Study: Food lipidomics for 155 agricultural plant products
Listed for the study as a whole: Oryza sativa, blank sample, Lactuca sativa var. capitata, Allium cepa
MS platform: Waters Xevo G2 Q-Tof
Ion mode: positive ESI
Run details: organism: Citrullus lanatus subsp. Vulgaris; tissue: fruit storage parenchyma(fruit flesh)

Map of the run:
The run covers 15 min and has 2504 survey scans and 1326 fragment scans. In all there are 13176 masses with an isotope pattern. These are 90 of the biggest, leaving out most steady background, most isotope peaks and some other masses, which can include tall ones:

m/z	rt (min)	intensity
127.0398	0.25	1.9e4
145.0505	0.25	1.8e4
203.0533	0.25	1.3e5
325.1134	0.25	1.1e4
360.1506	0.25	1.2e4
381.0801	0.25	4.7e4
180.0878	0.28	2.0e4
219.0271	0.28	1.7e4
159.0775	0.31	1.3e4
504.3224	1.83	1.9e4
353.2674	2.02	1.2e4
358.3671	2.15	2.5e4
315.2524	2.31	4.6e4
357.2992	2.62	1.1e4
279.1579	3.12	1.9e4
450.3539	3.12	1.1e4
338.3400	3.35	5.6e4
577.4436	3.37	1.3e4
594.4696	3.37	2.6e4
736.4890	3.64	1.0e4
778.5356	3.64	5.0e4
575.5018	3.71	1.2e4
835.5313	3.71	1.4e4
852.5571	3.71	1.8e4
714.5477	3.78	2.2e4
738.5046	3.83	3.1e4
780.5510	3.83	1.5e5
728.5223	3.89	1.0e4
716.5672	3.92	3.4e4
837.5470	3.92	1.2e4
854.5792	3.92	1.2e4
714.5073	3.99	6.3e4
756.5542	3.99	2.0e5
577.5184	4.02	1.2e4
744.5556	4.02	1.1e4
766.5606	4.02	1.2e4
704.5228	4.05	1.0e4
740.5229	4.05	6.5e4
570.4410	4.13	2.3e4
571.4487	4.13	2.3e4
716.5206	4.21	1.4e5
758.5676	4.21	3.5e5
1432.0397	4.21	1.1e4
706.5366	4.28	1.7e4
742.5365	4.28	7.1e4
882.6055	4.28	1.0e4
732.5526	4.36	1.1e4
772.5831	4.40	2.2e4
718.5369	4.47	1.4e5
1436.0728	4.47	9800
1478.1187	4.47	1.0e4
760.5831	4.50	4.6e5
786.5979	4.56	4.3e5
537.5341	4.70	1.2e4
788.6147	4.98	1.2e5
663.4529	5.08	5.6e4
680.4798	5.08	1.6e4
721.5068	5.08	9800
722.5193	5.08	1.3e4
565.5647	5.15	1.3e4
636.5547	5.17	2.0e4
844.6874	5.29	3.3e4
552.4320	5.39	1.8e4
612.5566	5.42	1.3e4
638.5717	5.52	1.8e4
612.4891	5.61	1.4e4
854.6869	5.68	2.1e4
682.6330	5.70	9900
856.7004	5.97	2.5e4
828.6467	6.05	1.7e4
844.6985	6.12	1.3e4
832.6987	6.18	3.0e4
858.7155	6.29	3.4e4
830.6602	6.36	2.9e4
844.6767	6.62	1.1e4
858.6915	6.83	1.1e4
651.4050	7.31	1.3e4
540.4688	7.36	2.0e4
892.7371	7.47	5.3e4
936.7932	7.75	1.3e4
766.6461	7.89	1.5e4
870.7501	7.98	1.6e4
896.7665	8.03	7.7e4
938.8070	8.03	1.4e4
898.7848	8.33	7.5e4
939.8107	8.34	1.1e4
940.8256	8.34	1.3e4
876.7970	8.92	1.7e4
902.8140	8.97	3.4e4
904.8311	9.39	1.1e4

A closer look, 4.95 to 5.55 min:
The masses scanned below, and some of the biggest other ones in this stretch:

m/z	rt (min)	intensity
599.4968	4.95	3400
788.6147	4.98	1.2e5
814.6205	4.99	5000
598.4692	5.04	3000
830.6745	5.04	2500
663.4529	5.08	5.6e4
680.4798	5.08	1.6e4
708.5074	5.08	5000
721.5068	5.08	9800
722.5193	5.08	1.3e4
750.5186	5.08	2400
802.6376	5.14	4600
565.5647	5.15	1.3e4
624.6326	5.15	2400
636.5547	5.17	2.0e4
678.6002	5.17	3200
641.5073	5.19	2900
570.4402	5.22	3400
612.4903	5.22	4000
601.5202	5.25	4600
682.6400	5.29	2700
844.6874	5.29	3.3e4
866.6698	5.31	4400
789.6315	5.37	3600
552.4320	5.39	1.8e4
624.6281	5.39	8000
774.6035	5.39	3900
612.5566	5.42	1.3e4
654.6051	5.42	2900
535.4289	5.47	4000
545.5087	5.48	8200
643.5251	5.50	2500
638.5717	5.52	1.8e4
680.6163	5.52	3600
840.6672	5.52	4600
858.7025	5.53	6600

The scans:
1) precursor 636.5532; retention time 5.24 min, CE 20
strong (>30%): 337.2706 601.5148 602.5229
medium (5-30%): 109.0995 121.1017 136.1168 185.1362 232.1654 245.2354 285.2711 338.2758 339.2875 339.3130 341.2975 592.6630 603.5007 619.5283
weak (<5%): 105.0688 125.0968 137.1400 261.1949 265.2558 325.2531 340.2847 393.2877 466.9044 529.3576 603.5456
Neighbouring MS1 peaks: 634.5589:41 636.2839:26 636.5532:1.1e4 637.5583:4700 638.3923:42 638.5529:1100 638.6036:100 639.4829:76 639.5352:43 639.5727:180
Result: DG 18:1_18:2, C39H70O5, [M+NH4]+; diacylglycerol by its class-specific fragments.
Assigned peaks: 109.0995 = C8H13+; 121.1017 = C9H13+; 325.2531 = C23H33O+; 337.2706 = C21H37O3+; 339.2875 = C21H39O3+; 340.2847 = C20H38NO3+; 601.5148 = C39H69O4+ (loss of H2O + NH3); 619.5283 = C39H71O5+ (loss of NH3)

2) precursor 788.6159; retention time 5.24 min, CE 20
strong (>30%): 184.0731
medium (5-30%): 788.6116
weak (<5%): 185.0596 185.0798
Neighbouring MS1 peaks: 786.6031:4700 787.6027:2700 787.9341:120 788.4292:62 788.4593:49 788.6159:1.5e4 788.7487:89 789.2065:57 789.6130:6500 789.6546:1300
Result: phosphatidylcholine; PC 36:1; C44H86NO8P; [M+H]+.
Assigned peaks: 184.0731 = C5H15NO4P+; 788.6116 = C44H87NO8P+ precursor

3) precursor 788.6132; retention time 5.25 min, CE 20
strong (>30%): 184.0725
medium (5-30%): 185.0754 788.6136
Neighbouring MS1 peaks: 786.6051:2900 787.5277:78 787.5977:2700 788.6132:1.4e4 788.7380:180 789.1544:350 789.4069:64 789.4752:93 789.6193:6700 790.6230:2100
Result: Level 3: PC 36:1 | C44H86NO8P | [M+H]+.
Assigned peaks: 184.0725 = C5H15NO4P+; 788.6136 = C44H87NO8P+ precursor

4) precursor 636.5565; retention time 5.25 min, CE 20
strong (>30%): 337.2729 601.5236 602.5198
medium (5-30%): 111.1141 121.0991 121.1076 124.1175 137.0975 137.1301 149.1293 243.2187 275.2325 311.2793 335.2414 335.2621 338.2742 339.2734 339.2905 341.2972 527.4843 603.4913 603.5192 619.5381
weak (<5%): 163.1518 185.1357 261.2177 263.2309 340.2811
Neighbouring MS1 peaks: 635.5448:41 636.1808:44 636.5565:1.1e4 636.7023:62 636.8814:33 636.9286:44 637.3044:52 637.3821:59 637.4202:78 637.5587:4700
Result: The ion is C39H74NO5+. Confidence 1.00. Class: Glycerolipids.
Assigned peaks: 137.0975 = C9H13O+; 337.2729 = C21H37O3+; 339.2905 = C21H39O3+; 340.2811 = C20H38NO3+; 527.4843 = C36H63O2+; 601.5236 = C39H69O4+ (loss of H2O + NH3); 602.5198 = C38H68NO4+

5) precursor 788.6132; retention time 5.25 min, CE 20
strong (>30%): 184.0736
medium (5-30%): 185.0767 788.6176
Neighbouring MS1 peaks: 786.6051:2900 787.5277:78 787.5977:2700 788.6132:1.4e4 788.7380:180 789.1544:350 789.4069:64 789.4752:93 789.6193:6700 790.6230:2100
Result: PC 36:1, C44H86NO8P, [M+H]+; phosphatidylcholine by its class-specific fragments. Only the total of carbons and double bonds is known.
Assigned peaks: 184.0736 = C5H15NO4P+; 788.6176 = C44H87NO8P+ precursor

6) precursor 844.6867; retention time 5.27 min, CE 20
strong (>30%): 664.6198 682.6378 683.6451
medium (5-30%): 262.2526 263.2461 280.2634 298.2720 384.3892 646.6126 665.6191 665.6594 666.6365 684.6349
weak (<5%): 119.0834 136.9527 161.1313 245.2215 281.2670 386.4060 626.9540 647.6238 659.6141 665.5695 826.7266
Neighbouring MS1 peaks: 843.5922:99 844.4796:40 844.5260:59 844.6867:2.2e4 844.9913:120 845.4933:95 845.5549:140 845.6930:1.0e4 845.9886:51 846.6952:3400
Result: C48H94NO10+; most likely C48H93NO10 as [M+H]+. No structure assigned. Confidence 0.96. Class: Sphingolipids.
Assigned peaks: 262.2526 = C18H32N+; 280.2634 = C18H34NO+; 298.2720 = C18H36NO2+; 646.6126 = C42H80NO3+ (loss of C6H14O7); 659.6141 = C40H83O6+ (loss of C8H11NO4); 664.6198 = C42H82NO4+ (loss of C6H12O6); 665.6191 = C46H81O2+; 665.6594 = C47H85O+; 666.6365 = C42H84NO4+ (loss of C6H10O6); 682.6378 = C42H84NO5+ (loss of C6H10O5); 684.6349 = C45H82NO3+

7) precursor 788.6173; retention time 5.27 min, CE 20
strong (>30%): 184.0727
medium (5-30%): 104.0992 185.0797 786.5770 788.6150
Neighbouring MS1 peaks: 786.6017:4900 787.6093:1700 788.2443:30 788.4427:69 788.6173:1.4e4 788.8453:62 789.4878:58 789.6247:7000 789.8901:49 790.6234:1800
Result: Level 3: PC 36:1 | C44H86NO8P | [M+H]+. Sum composition; the individual chains are not resolved.
Assigned peaks: 184.0727 = C5H15NO4P+; 185.0797 = C9H13O4+; 788.6150 = C44H87NO8P+ precursor

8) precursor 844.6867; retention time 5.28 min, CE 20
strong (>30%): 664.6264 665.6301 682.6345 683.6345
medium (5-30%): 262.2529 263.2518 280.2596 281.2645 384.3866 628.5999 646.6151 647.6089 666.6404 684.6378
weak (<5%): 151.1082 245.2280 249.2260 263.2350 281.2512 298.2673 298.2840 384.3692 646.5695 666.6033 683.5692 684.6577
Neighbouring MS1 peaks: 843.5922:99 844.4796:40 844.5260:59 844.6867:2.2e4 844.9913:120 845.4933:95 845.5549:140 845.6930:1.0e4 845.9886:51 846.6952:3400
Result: C48H94NO10+; most likely C48H93NO10 as [M+H]+. No structure assigned. Confidence 0.97.
Assigned peaks: 262.2529 = C18H32N+; 384.3866 = C24H50NO2+; 646.6151 = C42H80NO3+ (loss of C6H14O7); 647.6089 = C46H79O+; 664.6264 = C42H82NO4+ (loss of C6H12O6); 666.6404 = C42H84NO4+ (loss of C6H10O6); 682.6345 = C42H84NO5+ (loss of C6H10O5); 683.6345 = C46H83O3+

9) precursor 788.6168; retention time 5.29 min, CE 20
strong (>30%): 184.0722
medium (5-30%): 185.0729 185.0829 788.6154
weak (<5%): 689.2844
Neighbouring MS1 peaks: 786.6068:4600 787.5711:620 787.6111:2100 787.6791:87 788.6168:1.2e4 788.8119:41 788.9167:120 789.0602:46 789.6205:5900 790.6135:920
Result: Lipid: PC 36:1 (C44H86NO8P, [M+H]+).
Assigned peaks: 184.0722 = C5H15NO4P+; 788.6154 = C44H87NO8P+ precursor

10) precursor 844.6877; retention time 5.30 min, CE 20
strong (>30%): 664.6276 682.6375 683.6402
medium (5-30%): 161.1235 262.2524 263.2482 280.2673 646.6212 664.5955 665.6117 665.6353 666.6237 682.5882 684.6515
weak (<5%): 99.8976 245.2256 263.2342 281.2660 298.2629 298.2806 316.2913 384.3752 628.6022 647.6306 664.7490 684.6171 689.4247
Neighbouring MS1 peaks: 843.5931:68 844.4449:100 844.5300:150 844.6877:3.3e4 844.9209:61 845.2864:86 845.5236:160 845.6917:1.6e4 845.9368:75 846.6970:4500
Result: C48H94NO10+; most likely C48H93NO10 as [M+H]+. No structure assigned. Confidence 0.93.
Assigned peaks: 262.2524 = C18H32N+; 664.5955 = C45H78NO2+; 664.6276 = C42H82NO4+ (loss of C6H12O6); 665.6117 = C42H81O5+ (loss of C6H13NO5); 666.6237 = C45H80NO2+; 682.6375 = C42H84NO5+ (loss of C6H10O5); 684.6515 = C42H86NO5+ (loss of C6H8O5)

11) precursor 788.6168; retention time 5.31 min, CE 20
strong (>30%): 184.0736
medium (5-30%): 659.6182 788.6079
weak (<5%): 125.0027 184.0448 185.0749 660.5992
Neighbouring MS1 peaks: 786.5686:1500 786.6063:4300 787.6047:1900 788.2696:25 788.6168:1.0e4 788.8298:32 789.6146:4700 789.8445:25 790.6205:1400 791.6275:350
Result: Fragments are those of a phosphatidylcholine. Mass fits PC 36:1, C44H86NO8P, as [M+H]+. Only the total of carbons and double bonds is known.
Assigned peaks: 184.0736 = C5H15NO4P+; 788.6079 = C44H87NO8P+ precursor

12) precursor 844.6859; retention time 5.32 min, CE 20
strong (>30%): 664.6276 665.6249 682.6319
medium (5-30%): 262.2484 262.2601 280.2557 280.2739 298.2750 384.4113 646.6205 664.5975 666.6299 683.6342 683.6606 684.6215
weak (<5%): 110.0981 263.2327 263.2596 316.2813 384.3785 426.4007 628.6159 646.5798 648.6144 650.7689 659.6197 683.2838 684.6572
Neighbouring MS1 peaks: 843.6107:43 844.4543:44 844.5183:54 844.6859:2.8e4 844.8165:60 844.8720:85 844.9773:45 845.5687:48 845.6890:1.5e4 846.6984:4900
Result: C48H94NO10+; most likely C48H93NO10 as [M+H]+. No structure assigned. Confidence 0.92.
Assigned peaks: 298.2750 = C18H36NO2+; 646.6205 = C42H80NO3+ (loss of C6H14O7); 664.5975 = C45H78NO2+; 664.6276 = C42H82NO4+ (loss of C6H12O6); 665.6249 = C46H81O2+; 682.6319 = C42H84NO5+ (loss of C6H10O5); 683.6606 = C43H87O5+ (loss of C5H7NO5); 684.6572 = C42H86NO5+ (loss of C6H8O5)

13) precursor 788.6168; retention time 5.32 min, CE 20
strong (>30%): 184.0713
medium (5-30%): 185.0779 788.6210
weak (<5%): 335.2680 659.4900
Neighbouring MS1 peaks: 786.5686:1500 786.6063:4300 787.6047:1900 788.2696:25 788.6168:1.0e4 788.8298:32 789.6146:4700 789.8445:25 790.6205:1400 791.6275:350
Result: Fragments are those of a phosphatidylcholine. Mass fits PC 36:1, C44H86NO8P, as [M+H]+.
Assigned peaks: 184.0713 = C5H15NO4P+; 788.6210 = C44H87NO8P+ precursor

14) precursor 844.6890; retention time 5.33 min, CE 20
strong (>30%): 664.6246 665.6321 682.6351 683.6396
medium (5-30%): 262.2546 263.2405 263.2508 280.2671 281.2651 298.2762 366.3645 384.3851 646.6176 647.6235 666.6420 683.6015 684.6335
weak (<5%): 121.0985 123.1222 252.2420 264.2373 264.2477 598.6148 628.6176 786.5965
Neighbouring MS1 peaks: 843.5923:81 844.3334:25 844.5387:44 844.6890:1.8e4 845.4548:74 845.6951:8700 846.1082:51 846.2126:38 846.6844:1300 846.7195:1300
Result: C48H94NO10+; most likely C48H93NO10 as [M+H]+. No structure assigned. Confidence 0.95.
Assigned peaks: 262.2546 = C18H32N+; 298.2762 = C18H36NO2+; 384.3851 = C24H50NO2+; 646.6176 = C42H80NO3+ (loss of C6H14O7); 664.6246 = C42H82NO4+ (loss of C6H12O6); 666.6420 = C42H84NO4+ (loss of C6H10O6); 682.6351 = C42H84NO5+ (loss of C6H10O5); 683.6015 = C45H79O4+; 684.6335 = C45H82NO3+

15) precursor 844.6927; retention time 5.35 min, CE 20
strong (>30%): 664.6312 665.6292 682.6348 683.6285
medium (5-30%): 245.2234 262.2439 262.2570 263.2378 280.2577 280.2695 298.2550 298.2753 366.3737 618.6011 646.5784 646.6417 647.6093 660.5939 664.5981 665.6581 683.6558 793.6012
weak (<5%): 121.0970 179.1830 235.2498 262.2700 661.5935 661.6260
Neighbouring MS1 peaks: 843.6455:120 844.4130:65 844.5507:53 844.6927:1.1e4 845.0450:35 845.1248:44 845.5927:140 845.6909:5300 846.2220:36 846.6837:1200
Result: C48H94NO10+; most likely C48H93NO10 as [M+H]+. No structure assigned. Confidence 0.92. Class: Sphingolipids.
Assigned peaks: 263.2378 = C18H31O+; 298.2550 = C21H32N+; 298.2753 = C18H36NO2+; 366.3737 = C24H48NO+; 647.6093 = C46H79O+; 661.6260 = C47H81O+; 664.5981 = C45H78NO2+; 664.6312 = C42H82NO4+ (loss of C6H12O6); 665.6292 = C46H81O2+; 665.6581 = C47H85O+; 682.6348 = C42H84NO5+ (loss of C6H10O5); 683.6285 = C46H83O3+; 683.6558 = C43H87O5+ (loss of C5H7NO5)

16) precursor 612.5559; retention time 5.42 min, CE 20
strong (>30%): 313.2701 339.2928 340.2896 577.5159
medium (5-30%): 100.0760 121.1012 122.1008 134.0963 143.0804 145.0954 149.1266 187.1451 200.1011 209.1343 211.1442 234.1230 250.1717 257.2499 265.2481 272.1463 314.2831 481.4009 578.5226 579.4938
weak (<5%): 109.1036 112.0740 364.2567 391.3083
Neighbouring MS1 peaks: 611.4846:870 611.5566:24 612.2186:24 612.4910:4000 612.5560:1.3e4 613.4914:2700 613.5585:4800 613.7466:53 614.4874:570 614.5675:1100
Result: Fragments are those of a diacylglycerol. Mass fits DG 16:0_18:1, C37H70O5, as [M+NH4]+. Double-bond positions are not determined.
Assigned peaks: 100.0760 = C5H10NO+; 112.0740 = C6H10NO+; 121.1012 = C9H13+; 134.0963 = C9H12N+; 209.1343 = C16H17+; 257.2499 = C16H33O2+; 314.2831 = C22H36N+; 339.2928 = C21H39O3+; 577.5159 = C37H69O4+ (loss of H2O + NH3)

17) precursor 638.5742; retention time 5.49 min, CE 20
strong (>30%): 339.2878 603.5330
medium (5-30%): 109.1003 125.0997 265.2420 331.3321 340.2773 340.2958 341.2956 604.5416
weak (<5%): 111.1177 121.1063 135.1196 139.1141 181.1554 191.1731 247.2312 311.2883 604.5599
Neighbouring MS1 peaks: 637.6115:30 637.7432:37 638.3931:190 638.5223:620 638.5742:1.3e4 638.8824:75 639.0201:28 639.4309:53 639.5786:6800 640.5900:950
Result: The fragments point to diacylglycerol: DG 18:1_18:1, C39H72O5, [M+NH4]+.
Assigned peaks: 109.1003 = C8H13+; 111.1177 = C8H15+; 339.2878 = C21H39O3+; 603.5330 = C39H71O4+ (loss of H2O + NH3)

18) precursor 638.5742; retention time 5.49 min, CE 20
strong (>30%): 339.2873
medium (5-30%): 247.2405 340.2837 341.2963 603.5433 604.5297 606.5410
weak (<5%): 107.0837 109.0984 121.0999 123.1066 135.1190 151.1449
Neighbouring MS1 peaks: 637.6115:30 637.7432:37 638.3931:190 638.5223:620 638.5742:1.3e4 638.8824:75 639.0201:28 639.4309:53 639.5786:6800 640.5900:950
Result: diacylglycerol; DG 18:1_18:1; C39H72O5; [M+NH4]+. Double-bond positions are not determined.
Assigned peaks: 247.2405 = C18H31+; 339.2873 = C21H39O3+; 340.2837 = C20H38NO3+; 604.5297 = C38H70NO4+; 606.5410 = C38H72NO4+ (loss of CH4O)

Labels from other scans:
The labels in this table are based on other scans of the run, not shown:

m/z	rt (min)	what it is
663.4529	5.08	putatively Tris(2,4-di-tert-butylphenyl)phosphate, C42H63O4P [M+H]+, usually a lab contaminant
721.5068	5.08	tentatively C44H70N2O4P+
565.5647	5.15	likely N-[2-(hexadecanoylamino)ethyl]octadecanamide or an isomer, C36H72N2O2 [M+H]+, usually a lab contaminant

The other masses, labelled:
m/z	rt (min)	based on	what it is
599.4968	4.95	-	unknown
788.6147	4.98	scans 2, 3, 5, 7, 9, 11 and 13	PC 36:1, C44H86NO8P [M+H]+
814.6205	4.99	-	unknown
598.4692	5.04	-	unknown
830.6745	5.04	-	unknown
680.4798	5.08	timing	probably [M+NH4]+ of the molecule that gives 663.4529 (putatively Tris(2,4-di-tert-butylphenyl)phosphate), usually a lab contaminant
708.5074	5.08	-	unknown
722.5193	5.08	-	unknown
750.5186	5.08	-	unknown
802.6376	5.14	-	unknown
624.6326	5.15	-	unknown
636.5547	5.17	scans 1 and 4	DG 18:1_18:2, C39H70O5 [M+NH4]+
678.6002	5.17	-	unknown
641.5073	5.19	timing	probably [M+Na]+ of the molecule that gives 636.5547 (DG 18:1_18:2)
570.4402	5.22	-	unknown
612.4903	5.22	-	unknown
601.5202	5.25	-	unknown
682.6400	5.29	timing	probably an in-source fragment of the molecule that gives 844.6874 (C48H93NO10)
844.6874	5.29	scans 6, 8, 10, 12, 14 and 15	probably C48H93NO10 [M+H]+
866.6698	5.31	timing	probably [M+Na]+ of the molecule that gives 844.6874 (C48H93NO10)
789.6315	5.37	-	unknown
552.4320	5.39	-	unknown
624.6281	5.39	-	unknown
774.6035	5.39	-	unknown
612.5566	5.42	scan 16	DG 16:0_18:1, C37H70O5 [M+NH4]+
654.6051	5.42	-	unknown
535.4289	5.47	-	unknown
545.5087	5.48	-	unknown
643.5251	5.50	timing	probably [M+Na]+ of the molecule that gives 638.5717 (DG 18:1_18:1)
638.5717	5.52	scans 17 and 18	DG 18:1_18:1, C39H72O5 [M+NH4]+
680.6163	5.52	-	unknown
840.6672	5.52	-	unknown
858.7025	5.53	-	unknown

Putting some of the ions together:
- At 5.08 min, 2 masses probably come from one molecule, putatively Tris(2,4-di-tert-butylphenyl)phosphate (C42H63O4P), usually a lab contaminant: 663.4529 [M+H]+ and 680.4798 [M+NH4]+.
- At 5.17 min, 2 masses probably come from one molecule, DG 18:1_18:2 (C39H70O5): 636.5547 [M+NH4]+ and 641.5073 [M+Na]+.
- At 5.29 min, 3 masses probably come from one molecule, C48H93NO10: 844.6874 [M+H]+, 866.6698 [M+Na]+ and 682.6400 fragment.
- At 5.52 min, 2 masses probably come from one molecule, DG 18:1_18:1 (C39H72O5): 638.5717 [M+NH4]+ and 643.5251 [M+Na]+.